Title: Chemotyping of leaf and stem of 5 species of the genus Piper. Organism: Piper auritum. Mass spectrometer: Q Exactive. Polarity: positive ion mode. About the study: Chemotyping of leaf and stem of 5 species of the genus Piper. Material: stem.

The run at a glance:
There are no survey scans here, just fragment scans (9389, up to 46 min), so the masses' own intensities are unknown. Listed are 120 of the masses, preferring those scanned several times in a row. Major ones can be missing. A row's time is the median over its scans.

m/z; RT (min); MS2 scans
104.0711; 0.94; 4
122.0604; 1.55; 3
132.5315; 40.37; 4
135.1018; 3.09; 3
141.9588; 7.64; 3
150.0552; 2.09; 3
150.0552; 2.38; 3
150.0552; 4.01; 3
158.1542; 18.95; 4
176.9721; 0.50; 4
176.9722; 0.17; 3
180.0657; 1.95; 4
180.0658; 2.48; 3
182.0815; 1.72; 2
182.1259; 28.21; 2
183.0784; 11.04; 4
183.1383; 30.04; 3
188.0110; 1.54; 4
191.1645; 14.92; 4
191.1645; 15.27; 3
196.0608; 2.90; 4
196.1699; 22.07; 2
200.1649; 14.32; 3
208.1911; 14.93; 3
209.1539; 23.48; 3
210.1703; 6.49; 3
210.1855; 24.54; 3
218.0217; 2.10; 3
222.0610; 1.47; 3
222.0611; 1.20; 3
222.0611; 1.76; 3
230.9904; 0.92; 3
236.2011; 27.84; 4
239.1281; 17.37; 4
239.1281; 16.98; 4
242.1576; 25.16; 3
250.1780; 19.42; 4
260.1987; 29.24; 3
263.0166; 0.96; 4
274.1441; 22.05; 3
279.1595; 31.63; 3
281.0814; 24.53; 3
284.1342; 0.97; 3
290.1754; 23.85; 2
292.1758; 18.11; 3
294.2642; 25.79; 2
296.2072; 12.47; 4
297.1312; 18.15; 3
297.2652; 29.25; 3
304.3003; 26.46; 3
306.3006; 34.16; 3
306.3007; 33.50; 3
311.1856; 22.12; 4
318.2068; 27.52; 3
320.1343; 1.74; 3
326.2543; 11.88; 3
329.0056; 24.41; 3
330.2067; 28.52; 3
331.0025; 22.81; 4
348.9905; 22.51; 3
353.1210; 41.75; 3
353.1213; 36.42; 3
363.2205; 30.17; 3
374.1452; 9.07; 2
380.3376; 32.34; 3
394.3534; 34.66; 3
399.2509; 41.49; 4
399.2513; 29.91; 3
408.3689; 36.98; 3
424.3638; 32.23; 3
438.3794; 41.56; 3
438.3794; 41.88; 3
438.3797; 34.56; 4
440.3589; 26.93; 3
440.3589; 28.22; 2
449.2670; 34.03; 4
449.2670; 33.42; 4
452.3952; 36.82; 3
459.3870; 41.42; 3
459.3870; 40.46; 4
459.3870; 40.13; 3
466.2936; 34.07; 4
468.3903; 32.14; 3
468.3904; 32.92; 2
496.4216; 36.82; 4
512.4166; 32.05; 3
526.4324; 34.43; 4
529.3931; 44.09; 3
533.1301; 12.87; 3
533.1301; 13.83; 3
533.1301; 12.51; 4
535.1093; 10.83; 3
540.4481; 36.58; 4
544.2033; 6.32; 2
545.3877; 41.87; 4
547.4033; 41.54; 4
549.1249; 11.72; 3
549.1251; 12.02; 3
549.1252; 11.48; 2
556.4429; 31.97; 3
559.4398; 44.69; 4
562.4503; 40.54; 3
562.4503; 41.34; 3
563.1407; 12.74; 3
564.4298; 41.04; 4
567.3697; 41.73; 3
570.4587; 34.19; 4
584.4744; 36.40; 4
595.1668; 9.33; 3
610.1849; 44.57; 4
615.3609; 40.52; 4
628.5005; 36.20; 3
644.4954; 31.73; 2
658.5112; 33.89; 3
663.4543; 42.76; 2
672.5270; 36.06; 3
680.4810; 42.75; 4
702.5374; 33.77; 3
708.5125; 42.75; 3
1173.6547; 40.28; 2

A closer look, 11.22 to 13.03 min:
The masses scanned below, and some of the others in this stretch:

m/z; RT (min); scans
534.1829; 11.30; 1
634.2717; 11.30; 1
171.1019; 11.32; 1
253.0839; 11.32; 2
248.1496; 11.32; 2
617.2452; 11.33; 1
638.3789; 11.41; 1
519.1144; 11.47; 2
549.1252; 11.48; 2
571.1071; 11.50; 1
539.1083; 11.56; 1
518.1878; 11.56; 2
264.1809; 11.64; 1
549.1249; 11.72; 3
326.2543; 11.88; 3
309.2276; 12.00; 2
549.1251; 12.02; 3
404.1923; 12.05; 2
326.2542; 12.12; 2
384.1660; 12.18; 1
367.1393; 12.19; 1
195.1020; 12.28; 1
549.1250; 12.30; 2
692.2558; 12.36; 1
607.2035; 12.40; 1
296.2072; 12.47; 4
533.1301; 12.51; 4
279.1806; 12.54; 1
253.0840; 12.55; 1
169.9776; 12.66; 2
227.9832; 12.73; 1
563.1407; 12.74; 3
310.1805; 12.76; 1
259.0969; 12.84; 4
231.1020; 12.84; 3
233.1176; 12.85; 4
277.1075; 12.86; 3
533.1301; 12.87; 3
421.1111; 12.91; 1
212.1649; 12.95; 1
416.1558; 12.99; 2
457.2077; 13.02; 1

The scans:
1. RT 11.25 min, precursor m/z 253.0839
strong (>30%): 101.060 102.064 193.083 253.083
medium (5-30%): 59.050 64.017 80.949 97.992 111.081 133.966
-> Ion formula probably C14H14NaO3+.

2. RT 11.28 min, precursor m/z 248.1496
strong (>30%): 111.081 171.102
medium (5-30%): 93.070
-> Ion C11H22NO5+, likely [M+NH4]+ of C11H18O5; structure open.
Ranked candidates for C11H18O5 [M+NH4]+: [(2S,3R,6S)-3-acetyloxy-6-methyloxan-2-yl]methyl acetate, CC(=O)OCC1OC(C)CCC1OC(C)=O 0.06; CC(=O)OC1CC(C)OC(C)C1OC(C)=O (in silico) 0.03; [(2S,4R)-4-acetyloxy-6-methyloxan-2-yl]methyl acetate, CC(=O)OCC1CC(OC(C)=O)CC(C)O1 0.03; not listed 0.88
Peak assignments: 171.102 C9H15O3+ (C2H7NO2 lost); 111.081 C7H11O+; 93.070 C7H9+

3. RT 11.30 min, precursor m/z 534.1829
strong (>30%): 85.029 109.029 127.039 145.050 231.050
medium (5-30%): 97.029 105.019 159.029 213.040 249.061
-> Ion formula probably C22H32NO14+.
Peak assignments: 249.061 C9H13O8+; 231.050 C9H11O7+; 213.040 C9H9O6+; 159.029 C6H7O5+; 145.050 C6H9O4+; 127.039 C6H7O3+; 109.029 C6H5O2+; 105.019 C3H5O4+; 97.029 C5H5O2+; 85.029 C4H5O2+

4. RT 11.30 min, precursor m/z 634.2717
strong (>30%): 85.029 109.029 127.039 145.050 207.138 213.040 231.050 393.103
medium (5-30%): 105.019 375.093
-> Ion C28H44NO15+, likely [M+NH4]+ of C28H40O15; structure open.
Peak assignments: 393.103 C15H21O12+; 375.093 C15H19O11+; 231.050 C9H11O7+; 213.040 C9H9O6+; 207.138 C13H19O2+; 145.050 C6H9O4+; 127.039 C6H7O3+; 109.029 C6H5O2+; 105.019 C3H5O4+; 85.029 C4H5O2+

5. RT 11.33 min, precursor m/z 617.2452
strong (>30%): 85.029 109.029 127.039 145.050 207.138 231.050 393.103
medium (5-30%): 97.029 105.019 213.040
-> Elutes with scan 4, and together they fit one molecule, C28H40O15, as [M+NH4]+ there and [M+H]+ here. So this ion is probably C28H41O15+.
Peak assignments: 393.103 C15H21O12+; 231.050 C9H11O7+; 213.040 C9H9O6+; 207.138 C13H19O2+; 145.050 C6H9O4+; 127.039 C6H7O3+; 109.029 C6H5O2+; 105.019 C3H5O4+; 97.029 C5H5O2+; 85.029 C4H5O2+

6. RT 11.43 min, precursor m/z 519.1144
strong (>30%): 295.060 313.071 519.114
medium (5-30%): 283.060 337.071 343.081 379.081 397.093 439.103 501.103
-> Ion C24H23O13+, likely [M+H]+ of C24H22O13; structure open.
Peak assignments: 519.114 C24H23O13+ precursor; 501.103 C24H21O12+ (H2O lost); 439.103 C23H19O9+ (CH4O4 lost); 397.093 C21H17O8+; 379.081 C21H15O7+; 343.081 C18H15O7+; 337.071 C19H13O6+; 313.071 C17H13O6+; 295.060 C17H11O5+; 283.060 C16H11O5+

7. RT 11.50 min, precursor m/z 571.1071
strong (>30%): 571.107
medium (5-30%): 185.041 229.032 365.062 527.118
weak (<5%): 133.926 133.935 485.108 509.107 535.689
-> Ion formula probably C25H24NaO14+.

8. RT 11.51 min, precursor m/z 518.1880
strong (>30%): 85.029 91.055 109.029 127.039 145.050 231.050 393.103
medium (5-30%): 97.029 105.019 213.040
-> Ion C22H32NO13+, likely [M+NH4]+ of C22H28O13; structure open.
Peak assignments: 393.103 C15H21O12+; 231.050 C9H11O7+; 213.040 C9H9O6+; 145.050 C6H9O4+; 127.039 C6H7O3+; 109.029 C6H5O2+; 105.019 C3H5O4+; 97.029 C5H5O2+; 91.055 C7H7+; 85.029 C4H5O2+

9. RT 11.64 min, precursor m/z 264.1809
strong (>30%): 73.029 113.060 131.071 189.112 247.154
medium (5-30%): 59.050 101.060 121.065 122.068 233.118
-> Ion C12H26NO5+, likely [M+NH4]+ of C12H22O5; structure open.
Ranked candidates for C12H22O5 [M+NH4]+: O=C1CCOCCCOCCCOCCCO1 (in silico) 0.15; not listed 0.85
Peak assignments: 247.154 C12H23O5+ (NH3 lost); 189.112 C9H17O4+ (C3H9NO lost); 131.071 C6H11O3+; 121.065 C8H9O+; 113.060 C6H9O2+; 101.060 C5H9O2+; 73.029 C3H5O2+; 59.050 C3H7O+

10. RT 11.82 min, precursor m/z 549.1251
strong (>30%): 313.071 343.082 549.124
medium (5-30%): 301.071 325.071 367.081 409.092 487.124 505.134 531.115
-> Ion C25H25O14+, likely [M+H]+ of C25H24O14; structure open.
Peak assignments: 549.124 C25H25O14+ precursor; 531.115 C25H23O13+ (H2O lost); 505.134 C24H25O12+ (CO2 lost); 487.124 C24H23O11+ (CH2O3 lost); 409.092 C22H17O8+; 367.081 C20H15O7+; 343.082 C18H15O7+; 325.071 C18H13O6+; 313.071 C17H13O6+; 301.071 C16H13O6+

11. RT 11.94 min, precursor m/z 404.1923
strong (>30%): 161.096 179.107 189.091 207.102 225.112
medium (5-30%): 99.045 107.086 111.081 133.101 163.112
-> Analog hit: Deoxyloganic acid (Not validated) | CC1CCC2C(C(=O)O)=COC(OC3OC(CO)C(O)C(O)C3O)C12 | [M+NH4]+ | delta +26.0157 | +C2H2. 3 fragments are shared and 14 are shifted. Likely C18H26O9, observed as [M+NH4]+. The scaffold is a hypothesis.
Peak assignments: 225.112 C12H17O4+; 207.102 C12H15O3+; 189.091 C12H13O2+; 179.107 C11H15O2+; 163.112 C11H15O+; 161.096 C11H13O+; 133.101 C10H13+; 111.081 C7H11O+; 107.086 C8H11+

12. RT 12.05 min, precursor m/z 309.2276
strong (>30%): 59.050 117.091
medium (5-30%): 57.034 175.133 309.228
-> The ion is C15H33O6+. Class: Organooxygen compounds.
Peak assignments: 309.228 C15H33O6+ precursor; 175.133 C9H19O3+; 117.091 C6H13O2+; 59.050 C3H7O+; 57.034 C3H5O+

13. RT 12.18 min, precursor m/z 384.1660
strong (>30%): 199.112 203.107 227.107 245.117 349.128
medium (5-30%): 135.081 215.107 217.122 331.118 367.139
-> Ion C18H26NO8+, likely [M+NH4]+ of C18H22O8; structure open.
Peak assignments: 367.139 C18H23O8+ (NH3 lost); 349.128 C18H21O7+ (H2O + NH3 lost); 331.118 C18H19O6+ (2 H2O + NH3 lost); 245.117 C15H17O3+; 227.107 C15H15O2+; 217.122 C14H17O2+; 215.107 C14H15O2+; 203.107 C13H15O2+; 199.112 C14H15O+; 135.081 C9H11O+

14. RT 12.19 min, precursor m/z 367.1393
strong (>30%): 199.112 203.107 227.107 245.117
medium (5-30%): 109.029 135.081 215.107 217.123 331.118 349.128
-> Appears at about the same time as scan 13, and the two masses fit one molecule, C18H22O8, as [M+NH4]+ there and [M+H]+ here. So this ion is probably C18H23O8+.
Peak assignments: 349.128 C18H21O7+ (H2O lost); 331.118 C18H19O6+ (2 H2O lost); 245.117 C15H17O3+; 227.107 C15H15O2+; 217.123 C14H17O2+; 215.107 C14H15O2+; 203.107 C13H15O2+; 199.112 C14H15O+; 135.081 C9H11O+; 109.029 C6H5O2+

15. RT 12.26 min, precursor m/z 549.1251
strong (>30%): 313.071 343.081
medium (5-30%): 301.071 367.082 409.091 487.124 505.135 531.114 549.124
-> Ion C25H25O14+, likely [M+H]+ of C25H24O14; structure open. Class: Flavonoids.
Peak assignments: 549.124 C25H25O14+ precursor; 531.114 C25H23O13+ (H2O lost); 505.135 C24H25O12+ (CO2 lost); 487.124 C24H23O11+ (CH2O3 lost); 409.091 C22H17O8+; 367.082 C20H15O7+; 343.081 C18H15O7+; 313.071 C17H13O6+; 301.071 C16H13O6+

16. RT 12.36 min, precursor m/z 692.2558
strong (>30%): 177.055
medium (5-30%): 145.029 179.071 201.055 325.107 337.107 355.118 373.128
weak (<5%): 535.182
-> Ion C33H42NO15+, likely [M+NH4]+ of C33H38O15; structure open.
Peak assignments: 535.182 C26H31O12+; 373.128 C20H21O7+; 355.118 C20H19O6+; 337.107 C20H17O5+; 325.107 C19H17O5+; 201.055 C12H9O3+; 179.071 C10H11O3+; 177.055 C10H9O3+; 145.029 C9H5O2+

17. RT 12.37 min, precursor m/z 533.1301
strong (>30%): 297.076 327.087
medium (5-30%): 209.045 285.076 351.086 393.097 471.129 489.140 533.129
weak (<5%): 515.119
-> Tentatively COc1ccc(-c2cc(=O)c3c(O)c(C4OC(COC(=O)CC(=O)O)C(O)C(O)C4O)c(O)cc3o2)cc1 or a related isomer (C25H24O13, [M+H]+).
Peak assignments: 533.129 C25H25O13+ precursor; 515.119 C25H23O12+ (H2O lost); 489.140 C24H25O11+ (CO2 lost); 471.129 C24H23O10+ (CH2O3 lost); 393.097 C22H17O7+; 351.086 C20H15O6+; 327.087 C18H15O6+; 297.076 C17H13O5+; 285.076 C16H13O5+; 209.045 C10H9O5+

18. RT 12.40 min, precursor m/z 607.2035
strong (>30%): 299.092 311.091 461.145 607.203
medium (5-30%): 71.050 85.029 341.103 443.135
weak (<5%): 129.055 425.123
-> [M+H]+ of C29H34O14; probably embinin, COc1ccc(-c2cc(=O)c3c(O)c(C4OC(CO)C(O)C(O)C4OC4OC(C)C(O)C(O)C4O)c(OC)cc3o2)cc1 or a near isomer.
Peak assignments: 607.203 C29H35O14+ precursor; 461.145 C23H25O10+; 443.135 C23H23O9+; 425.123 C23H21O8+; 341.103 C19H17O6+; 311.091 C18H15O5+; 299.092 C17H15O5+; 129.055 C6H9O3+; 85.029 C4H5O2+; 71.050 C4H7O+

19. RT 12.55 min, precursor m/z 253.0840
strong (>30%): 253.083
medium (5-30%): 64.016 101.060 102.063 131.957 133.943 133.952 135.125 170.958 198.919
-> The ion is C14H14NaO3+. Another ion of the same compound would help confirm this.

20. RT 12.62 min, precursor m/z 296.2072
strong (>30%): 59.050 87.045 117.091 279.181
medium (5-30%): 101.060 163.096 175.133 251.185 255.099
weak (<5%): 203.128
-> Ion C13H30NO6+, likely [M+NH4]+ of C13H26O6; structure open.
Ranked candidates for C13H26O6 [M+NH4]+: CC(O)COC(C)COC(C)COC(C)COC=O (in silico) 0.09; O=COCCCOCCCOCCCOCCCO (in silico) 0.03; CC(COC(C)COC(C)COC(C)CO)OC=O (in silico) 0.03; not listed 0.85
Peak assignments: 279.181 C13H27O6+ (NH3 lost); 251.185 C12H27O5+ (CH3NO lost); 203.128 C10H19O4+; 175.133 C9H19O3+; 163.096 C7H15O4+; 117.091 C6H13O2+; 101.060 C5H9O2+; 87.045 C4H7O2+; 59.050 C3H7O+

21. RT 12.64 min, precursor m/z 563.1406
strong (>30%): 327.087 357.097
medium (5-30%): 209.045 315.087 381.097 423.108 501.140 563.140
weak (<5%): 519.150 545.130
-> Ion C26H27O14+, likely [M+H]+ of C26H26O14; structure open.
Peak assignments: 563.140 C26H27O14+ precursor; 545.130 C26H25O13+ (H2O lost); 519.150 C25H27O12+ (CO2 lost); 501.140 C25H25O11+ (CH2O3 lost); 423.108 C23H19O8+; 381.097 C21H17O7+; 357.097 C19H17O7+; 327.087 C18H15O6+; 315.087 C17H15O6+; 209.045 C10H9O5+

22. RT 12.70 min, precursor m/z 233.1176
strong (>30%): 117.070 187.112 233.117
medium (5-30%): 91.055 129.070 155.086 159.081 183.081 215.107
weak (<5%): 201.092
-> Level 2: Dihydrokavain | C14H16O3 | [M+H]+ | COC1=CC(=O)OC(CCc2ccccc2)C1.
Peak assignments: 233.117 C14H17O3+ precursor; 215.107 C14H15O2+ (H2O lost); 201.092 C13H13O2+ (CH4O lost); 187.112 C13H15O+ (CH2O2 lost); 183.081 C13H11O+; 159.081 C11H11O+ (C3H6O2 lost); 155.086 C12H11+ (C2H6O3 lost); 129.070 C10H9+; 117.070 C9H9+; 91.055 C7H7+ benzyl/tropylium

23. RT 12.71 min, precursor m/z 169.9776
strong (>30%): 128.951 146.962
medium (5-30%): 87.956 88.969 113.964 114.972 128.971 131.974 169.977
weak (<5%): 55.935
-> Likely inorganic or metal-containing ion.

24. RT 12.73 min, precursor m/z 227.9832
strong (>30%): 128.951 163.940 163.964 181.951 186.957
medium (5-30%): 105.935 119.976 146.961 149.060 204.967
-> Likely inorganic or metal-containing ion.

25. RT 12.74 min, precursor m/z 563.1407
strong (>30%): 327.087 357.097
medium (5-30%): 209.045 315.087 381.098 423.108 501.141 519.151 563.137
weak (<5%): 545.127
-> Ion C26H27O14+, likely [M+H]+ of C26H26O14; structure open.
Peak assignments: 563.137 C26H27O14+ precursor; 519.151 C25H27O12+ (CO2 lost); 501.141 C25H25O11+ (CH2O3 lost); 423.108 C23H19O8+; 381.098 C21H17O7+; 357.097 C19H17O7+; 327.087 C18H15O6+; 315.087 C17H15O6+; 209.045 C10H9O5+

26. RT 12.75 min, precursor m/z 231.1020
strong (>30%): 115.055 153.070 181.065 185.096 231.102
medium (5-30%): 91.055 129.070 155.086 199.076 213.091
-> [M+H]+, C14H14O3, COC1=CC(=O)OC(C=Cc2ccccc2)C1, Kawain [level 2].
Peak assignments: 231.102 C14H15O3+ precursor; 213.091 C14H13O2+ (H2O lost); 199.076 C13H11O2+ (CH4O lost); 185.096 C13H13O+ (CH2O2 lost); 181.065 C13H9O+; 155.086 C12H11+ (C2H4O3 lost); 153.070 C12H9+ (C2H6O3 lost); 129.070 C10H9+; 115.055 C9H7+; 91.055 C7H7+ benzyl/tropylium

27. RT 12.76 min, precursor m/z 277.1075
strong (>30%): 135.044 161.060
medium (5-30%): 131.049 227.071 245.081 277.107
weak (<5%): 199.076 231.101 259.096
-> Putatively 7,8-dihydromethysticin (C15H16O5, [M+H]+): COC1=CC(=O)OC(CCc2ccc3c(c2)OCO3)C1.
Peak assignments: 277.107 C15H17O5+ precursor; 245.081 C14H13O4+ (CH4O lost); 231.101 C14H15O3+ (CH2O2 lost); 227.071 C14H11O3+; 199.076 C13H11O2+ (C2H6O3 lost); 161.060 C10H9O2+; 135.044 C8H7O2+ methylenedioxybenzyl or methoxybenzoyl; 131.049 C9H7O+

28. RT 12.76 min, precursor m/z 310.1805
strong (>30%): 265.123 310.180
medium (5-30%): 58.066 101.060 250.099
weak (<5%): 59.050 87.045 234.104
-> [M+H]+, C20H23NO2, COc1cc(CCN(C)C)c2ccc3ccccc3c2c1OC, Atherosperminine [level 2].
Peak assignments: 310.180 C20H24NO2+ precursor; 265.123 C18H17O2+ (C2H7N lost); 250.099 C17H14O2+•; 58.066 C3H8N+

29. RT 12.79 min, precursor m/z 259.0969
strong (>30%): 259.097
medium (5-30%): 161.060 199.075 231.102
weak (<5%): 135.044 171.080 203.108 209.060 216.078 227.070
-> C15H14O4, seen as [M+H]+. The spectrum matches Yangonin, COc1ccc(C=Cc2cc(OC)cc(=O)o2)cc1 (MSI level 2).
Peak assignments: 259.097 C15H15O4+ precursor; 231.102 C14H15O3+ (CO lost); 227.070 C14H11O3+ (CH4O lost); 216.078 C13H12O3+•; 209.060 C14H9O2+; 203.108 C13H15O2+ (C2O2 lost); 199.075 C13H11O2+ (C2H4O2 lost); 171.080 C12H11O+ (C3H4O3 lost); 161.060 C10H9O2+ (C5H6O2 lost); 135.044 C8H7O2+

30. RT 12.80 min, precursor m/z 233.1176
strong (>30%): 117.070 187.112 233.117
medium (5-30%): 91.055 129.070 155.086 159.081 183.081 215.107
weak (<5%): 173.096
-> Neutral formula C14H16O3 ([M+H]+); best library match Dihydrokavain, SMILES COC1=CC(=O)OC(CCc2ccccc2)C1.
Peak assignments: 233.117 C14H17O3+ precursor; 215.107 C14H15O2+ (H2O lost); 187.112 C13H15O+ (CH2O2 lost); 183.081 C13H11O+; 173.096 C12H13O+ (C2H4O2 lost); 159.081 C11H11O+ (C3H6O2 lost); 155.086 C12H11+ (C2H6O3 lost); 129.070 C10H9+; 117.070 C9H9+; 91.055 C7H7+ benzyl/tropylium

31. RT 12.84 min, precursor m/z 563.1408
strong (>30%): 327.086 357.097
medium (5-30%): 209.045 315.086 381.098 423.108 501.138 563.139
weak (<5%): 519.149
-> Ion C26H27O14+, likely [M+H]+ of C26H26O14; structure open.
Peak assignments: 563.139 C26H27O14+ precursor; 501.138 C25H25O11+ (CH2O3 lost); 423.108 C23H19O8+; 381.098 C21H17O7+; 357.097 C19H17O7+; 327.086 C18H15O6+; 209.045 C10H9O5+

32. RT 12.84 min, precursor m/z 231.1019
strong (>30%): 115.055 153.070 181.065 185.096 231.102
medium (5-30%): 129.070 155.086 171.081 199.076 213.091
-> C14H14O3, seen as [M+H]+. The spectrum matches Kawain, COC1=CC(=O)OC(C=Cc2ccccc2)C1 (MSI level 2).
Peak assignments: 231.102 C14H15O3+ precursor; 213.091 C14H13O2+ (H2O lost); 199.076 C13H11O2+ (CH4O lost); 185.096 C13H13O+ (CH2O2 lost); 181.065 C13H9O+; 171.081 C12H11O+ (C2H4O2 lost); 155.086 C12H11+ (C2H4O3 lost); 153.070 C12H9+ (C2H6O3 lost); 129.070 C10H9+; 115.055 C9H7+

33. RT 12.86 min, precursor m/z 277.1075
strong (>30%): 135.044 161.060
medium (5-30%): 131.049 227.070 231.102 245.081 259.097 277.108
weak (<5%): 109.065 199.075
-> Level 2: 7,8-dihydromethysticin | C15H16O5 | [M+H]+ | COC1=CC(=O)OC(CCc2ccc3c(c2)OCO3)C1.
Peak assignments: 277.108 C15H17O5+ precursor; 259.097 C15H15O4+ (H2O lost); 245.081 C14H13O4+ (CH4O lost); 231.102 C14H15O3+ (CH2O2 lost); 227.070 C14H11O3+; 199.075 C13H11O2+ (C2H6O3 lost); 161.060 C10H9O2+; 135.044 C8H7O2+ methylenedioxybenzyl or methoxybenzoyl; 131.049 C9H7O+; 109.065 C7H9O+

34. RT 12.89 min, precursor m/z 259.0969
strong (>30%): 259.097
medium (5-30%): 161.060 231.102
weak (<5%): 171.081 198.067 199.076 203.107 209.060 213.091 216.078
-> C15H14O4, seen as [M+H]+. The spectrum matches Yangonin, COc1ccc(C=Cc2cc(OC)cc(=O)o2)cc1 (MSI level 2).
Peak assignments: 259.097 C15H15O4+ precursor; 231.102 C14H15O3+ (CO lost); 216.078 C13H12O3+•; 213.091 C14H13O2+ (CH2O2 lost); 209.060 C14H9O2+; 203.107 C13H15O2+ (C2O2 lost); 199.076 C13H11O2+ (C2H4O2 lost); 171.081 C12H11O+ (C3H4O3 lost); 161.060 C10H9O2+ (C5H6O2 lost)

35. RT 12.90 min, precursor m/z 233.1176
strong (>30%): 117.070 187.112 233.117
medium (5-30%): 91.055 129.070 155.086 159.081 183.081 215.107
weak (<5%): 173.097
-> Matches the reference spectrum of Dihydrokavain. Formula C14H16O3, ion [M+H]+, structure COC1=CC(=O)OC(CCc2ccccc2)C1.
Peak assignments: 233.117 C14H17O3+ precursor; 215.107 C14H15O2+ (H2O lost); 187.112 C13H15O+ (CH2O2 lost); 183.081 C13H11O+; 173.097 C12H13O+ (C2H4O2 lost); 159.081 C11H11O+ (C3H6O2 lost); 155.086 C12H11+ (C2H6O3 lost); 129.070 C10H9+; 117.070 C9H9+; 91.055 C7H7+ benzyl/tropylium

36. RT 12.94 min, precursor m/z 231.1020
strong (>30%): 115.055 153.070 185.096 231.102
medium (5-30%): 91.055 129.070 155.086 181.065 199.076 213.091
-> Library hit: Kawain; C14H14O3; [M+H]+; COC1=CC(=O)OC(C=Cc2ccccc2)C1.
Peak assignments: 231.102 C14H15O3+ precursor; 213.091 C14H13O2+ (H2O lost); 199.076 C13H11O2+ (CH4O lost); 185.096 C13H13O+ (CH2O2 lost); 181.065 C13H9O+; 155.086 C12H11+ (C2H4O3 lost); 153.070 C12H9+ (C2H6O3 lost); 129.070 C10H9+; 115.055 C9H7+; 91.055 C7H7+ benzyl/tropylium

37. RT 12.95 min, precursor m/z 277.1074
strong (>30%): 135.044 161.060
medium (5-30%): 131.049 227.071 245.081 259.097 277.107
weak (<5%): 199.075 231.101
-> Neutral formula C15H16O5 ([M+H]+); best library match 7,8-dihydromethysticin, SMILES COC1=CC(=O)OC(CCc2ccc3c(c2)OCO3)C1.
Peak assignments: 277.107 C15H17O5+ precursor; 259.097 C15H15O4+ (H2O lost); 245.081 C14H13O4+ (CH4O lost); 231.101 C14H15O3+ (CH2O2 lost); 227.071 C14H11O3+; 199.075 C13H11O2+ (C2H6O3 lost); 161.060 C10H9O2+; 135.044 C8H7O2+ methylenedioxybenzyl or methoxybenzoyl; 131.049 C9H7O+

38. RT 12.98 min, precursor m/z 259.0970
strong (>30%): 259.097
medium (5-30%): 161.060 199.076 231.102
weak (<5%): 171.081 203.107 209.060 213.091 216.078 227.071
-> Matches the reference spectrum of Yangonin. Formula C15H14O4, ion [M+H]+, structure c1cc(C=Cc2cc(OC)cc(=O)o2)ccc1OC.
Peak assignments: 259.097 C15H15O4+ precursor; 231.102 C14H15O3+ (CO lost); 227.071 C14H11O3+ (CH4O lost); 216.078 C13H12O3+•; 213.091 C14H13O2+ (CH2O2 lost); 209.060 C14H9O2+; 203.107 C13H15O2+ (C2O2 lost); 199.076 C13H11O2+ (C2H4O2 lost); 171.081 C12H11O+ (C3H4O3 lost); 161.060 C10H9O2+ (C5H6O2 lost)

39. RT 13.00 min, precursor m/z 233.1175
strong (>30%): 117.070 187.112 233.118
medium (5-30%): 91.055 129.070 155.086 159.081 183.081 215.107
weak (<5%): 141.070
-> Neutral formula C14H16O3 ([M+H]+); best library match Dihydrokavain, SMILES COC1=CC(=O)OC(CCc2ccccc2)C1.
Peak assignments: 233.118 C14H17O3+ precursor; 215.107 C14H15O2+ (H2O lost); 187.112 C13H15O+ (CH2O2 lost); 183.081 C13H11O+; 159.081 C11H11O+ (C3H6O2 lost); 155.086 C12H11+ (C2H6O3 lost); 141.070 C11H9+ (C3H8O3 lost); 129.070 C10H9+; 117.070 C9H9+; 91.055 C7H7+ benzyl/tropylium

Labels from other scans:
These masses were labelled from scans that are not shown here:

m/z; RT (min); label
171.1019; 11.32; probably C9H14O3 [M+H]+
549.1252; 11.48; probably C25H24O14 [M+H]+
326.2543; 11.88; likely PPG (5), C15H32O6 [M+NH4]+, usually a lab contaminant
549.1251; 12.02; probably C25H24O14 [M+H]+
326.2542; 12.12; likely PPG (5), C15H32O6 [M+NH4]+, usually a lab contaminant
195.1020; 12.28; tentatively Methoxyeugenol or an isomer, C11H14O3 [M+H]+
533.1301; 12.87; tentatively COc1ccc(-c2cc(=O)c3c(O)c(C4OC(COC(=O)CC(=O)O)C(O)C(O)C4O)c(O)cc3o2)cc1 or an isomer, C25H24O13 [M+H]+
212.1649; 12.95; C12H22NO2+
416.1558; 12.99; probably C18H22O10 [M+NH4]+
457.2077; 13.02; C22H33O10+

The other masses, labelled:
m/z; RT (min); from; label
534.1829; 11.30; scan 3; tentatively C22H32NO14+
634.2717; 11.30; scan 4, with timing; probably [M+NH4]+ of the molecule that gives 617.2452 (C28H40O15)
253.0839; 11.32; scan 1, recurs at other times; tentatively C14H14NaO3+ (perhaps background, or a peak's tail)
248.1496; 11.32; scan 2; probably C11H18O5 [M+NH4]+
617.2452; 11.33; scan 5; probably C28H40O15 [M+H]+
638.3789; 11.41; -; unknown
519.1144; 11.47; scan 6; probably C24H22O13 [M+H]+
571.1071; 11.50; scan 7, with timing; probably [M+Na]+ of the molecule that gives 549.1252 (C25H24O14)
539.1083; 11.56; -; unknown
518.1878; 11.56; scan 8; probably C22H28O13 [M+NH4]+
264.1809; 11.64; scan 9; probably C12H22O5 [M+NH4]+
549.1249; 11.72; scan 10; probably C25H24O14 [M+H]+
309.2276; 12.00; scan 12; C15H33O6+
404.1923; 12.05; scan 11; probably C18H26O9 [M+NH4]+
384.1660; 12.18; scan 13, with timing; probably [M+NH4]+ of the molecule that gives 367.1393 (C18H22O8)
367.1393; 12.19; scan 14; probably C18H22O8 [M+H]+
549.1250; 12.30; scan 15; probably C25H24O14 [M+H]+
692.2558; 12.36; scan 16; probably C33H38O15 [M+NH4]+
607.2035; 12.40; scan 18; likely embinin or an isomer, C29H34O14 [M+H]+
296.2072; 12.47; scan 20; probably C13H26O6 [M+NH4]+
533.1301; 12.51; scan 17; tentatively COc1ccc(-c2cc(=O)c3c(O)c(C4OC(COC(=O)CC(=O)O)C(O)C(O)C4O)c(O)cc3o2)cc1 or an isomer, C25H24O13 [M+H]+
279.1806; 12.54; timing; probably [M+H]+ of the molecule that gives 296.2072 (C13H26O6)
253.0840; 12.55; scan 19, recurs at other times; probably C14H14NaO3+ (perhaps background, or a peak's tail)
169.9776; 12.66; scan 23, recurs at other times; probably an inorganic or metal-containing ion (perhaps background, or a peak's tail)
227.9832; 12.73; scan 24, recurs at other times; probably an inorganic or metal-containing ion (perhaps background, or a peak's tail)
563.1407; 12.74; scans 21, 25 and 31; probably C26H26O14 [M+H]+
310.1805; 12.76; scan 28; putatively Atherosperminine, C20H23NO2 [M+H]+
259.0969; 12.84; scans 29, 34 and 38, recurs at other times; putatively Yangonin, C15H14O4 [M+H]+ (perhaps background, or a peak's tail)
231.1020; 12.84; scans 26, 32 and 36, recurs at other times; putatively Kawain, C14H14O3 [M+H]+ (perhaps background, or a peak's tail)
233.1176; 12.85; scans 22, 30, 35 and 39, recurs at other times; putatively Dihydrokavain, C14H16O3 [M+H]+ (perhaps background, or a peak's tail)
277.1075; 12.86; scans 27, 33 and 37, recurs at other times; putatively 7,8-dihydromethysticin, C15H16O5 [M+H]+ (perhaps background, or a peak's tail)
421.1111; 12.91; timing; probably [M+Na]+ of the molecule that gives 416.1558 (C18H22O10)

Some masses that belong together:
- At 11.33 min, 2 masses probably come from one molecule, C28H40O15: 617.2452 [M+H]+ and 634.2717 [M+NH4]+.
- At 11.48 min, 2 masses probably come from one molecule, C25H24O14: 549.1252 [M+H]+ and 571.1071 [M+Na]+.
- At 12.19 min, 2 masses probably come from one molecule, C18H22O8: 367.1393 [M+H]+ and 384.1660 [M+NH4]+.
- At 12.47 min, 2 masses probably come from one molecule, C13H26O6: 296.2072 [M+NH4]+ and 279.1806 [M+H]+.
- At 12.99 min, 2 masses probably come from one molecule, C18H22O10: 416.1558 [M+NH4]+ and 421.1111 [M+Na]+.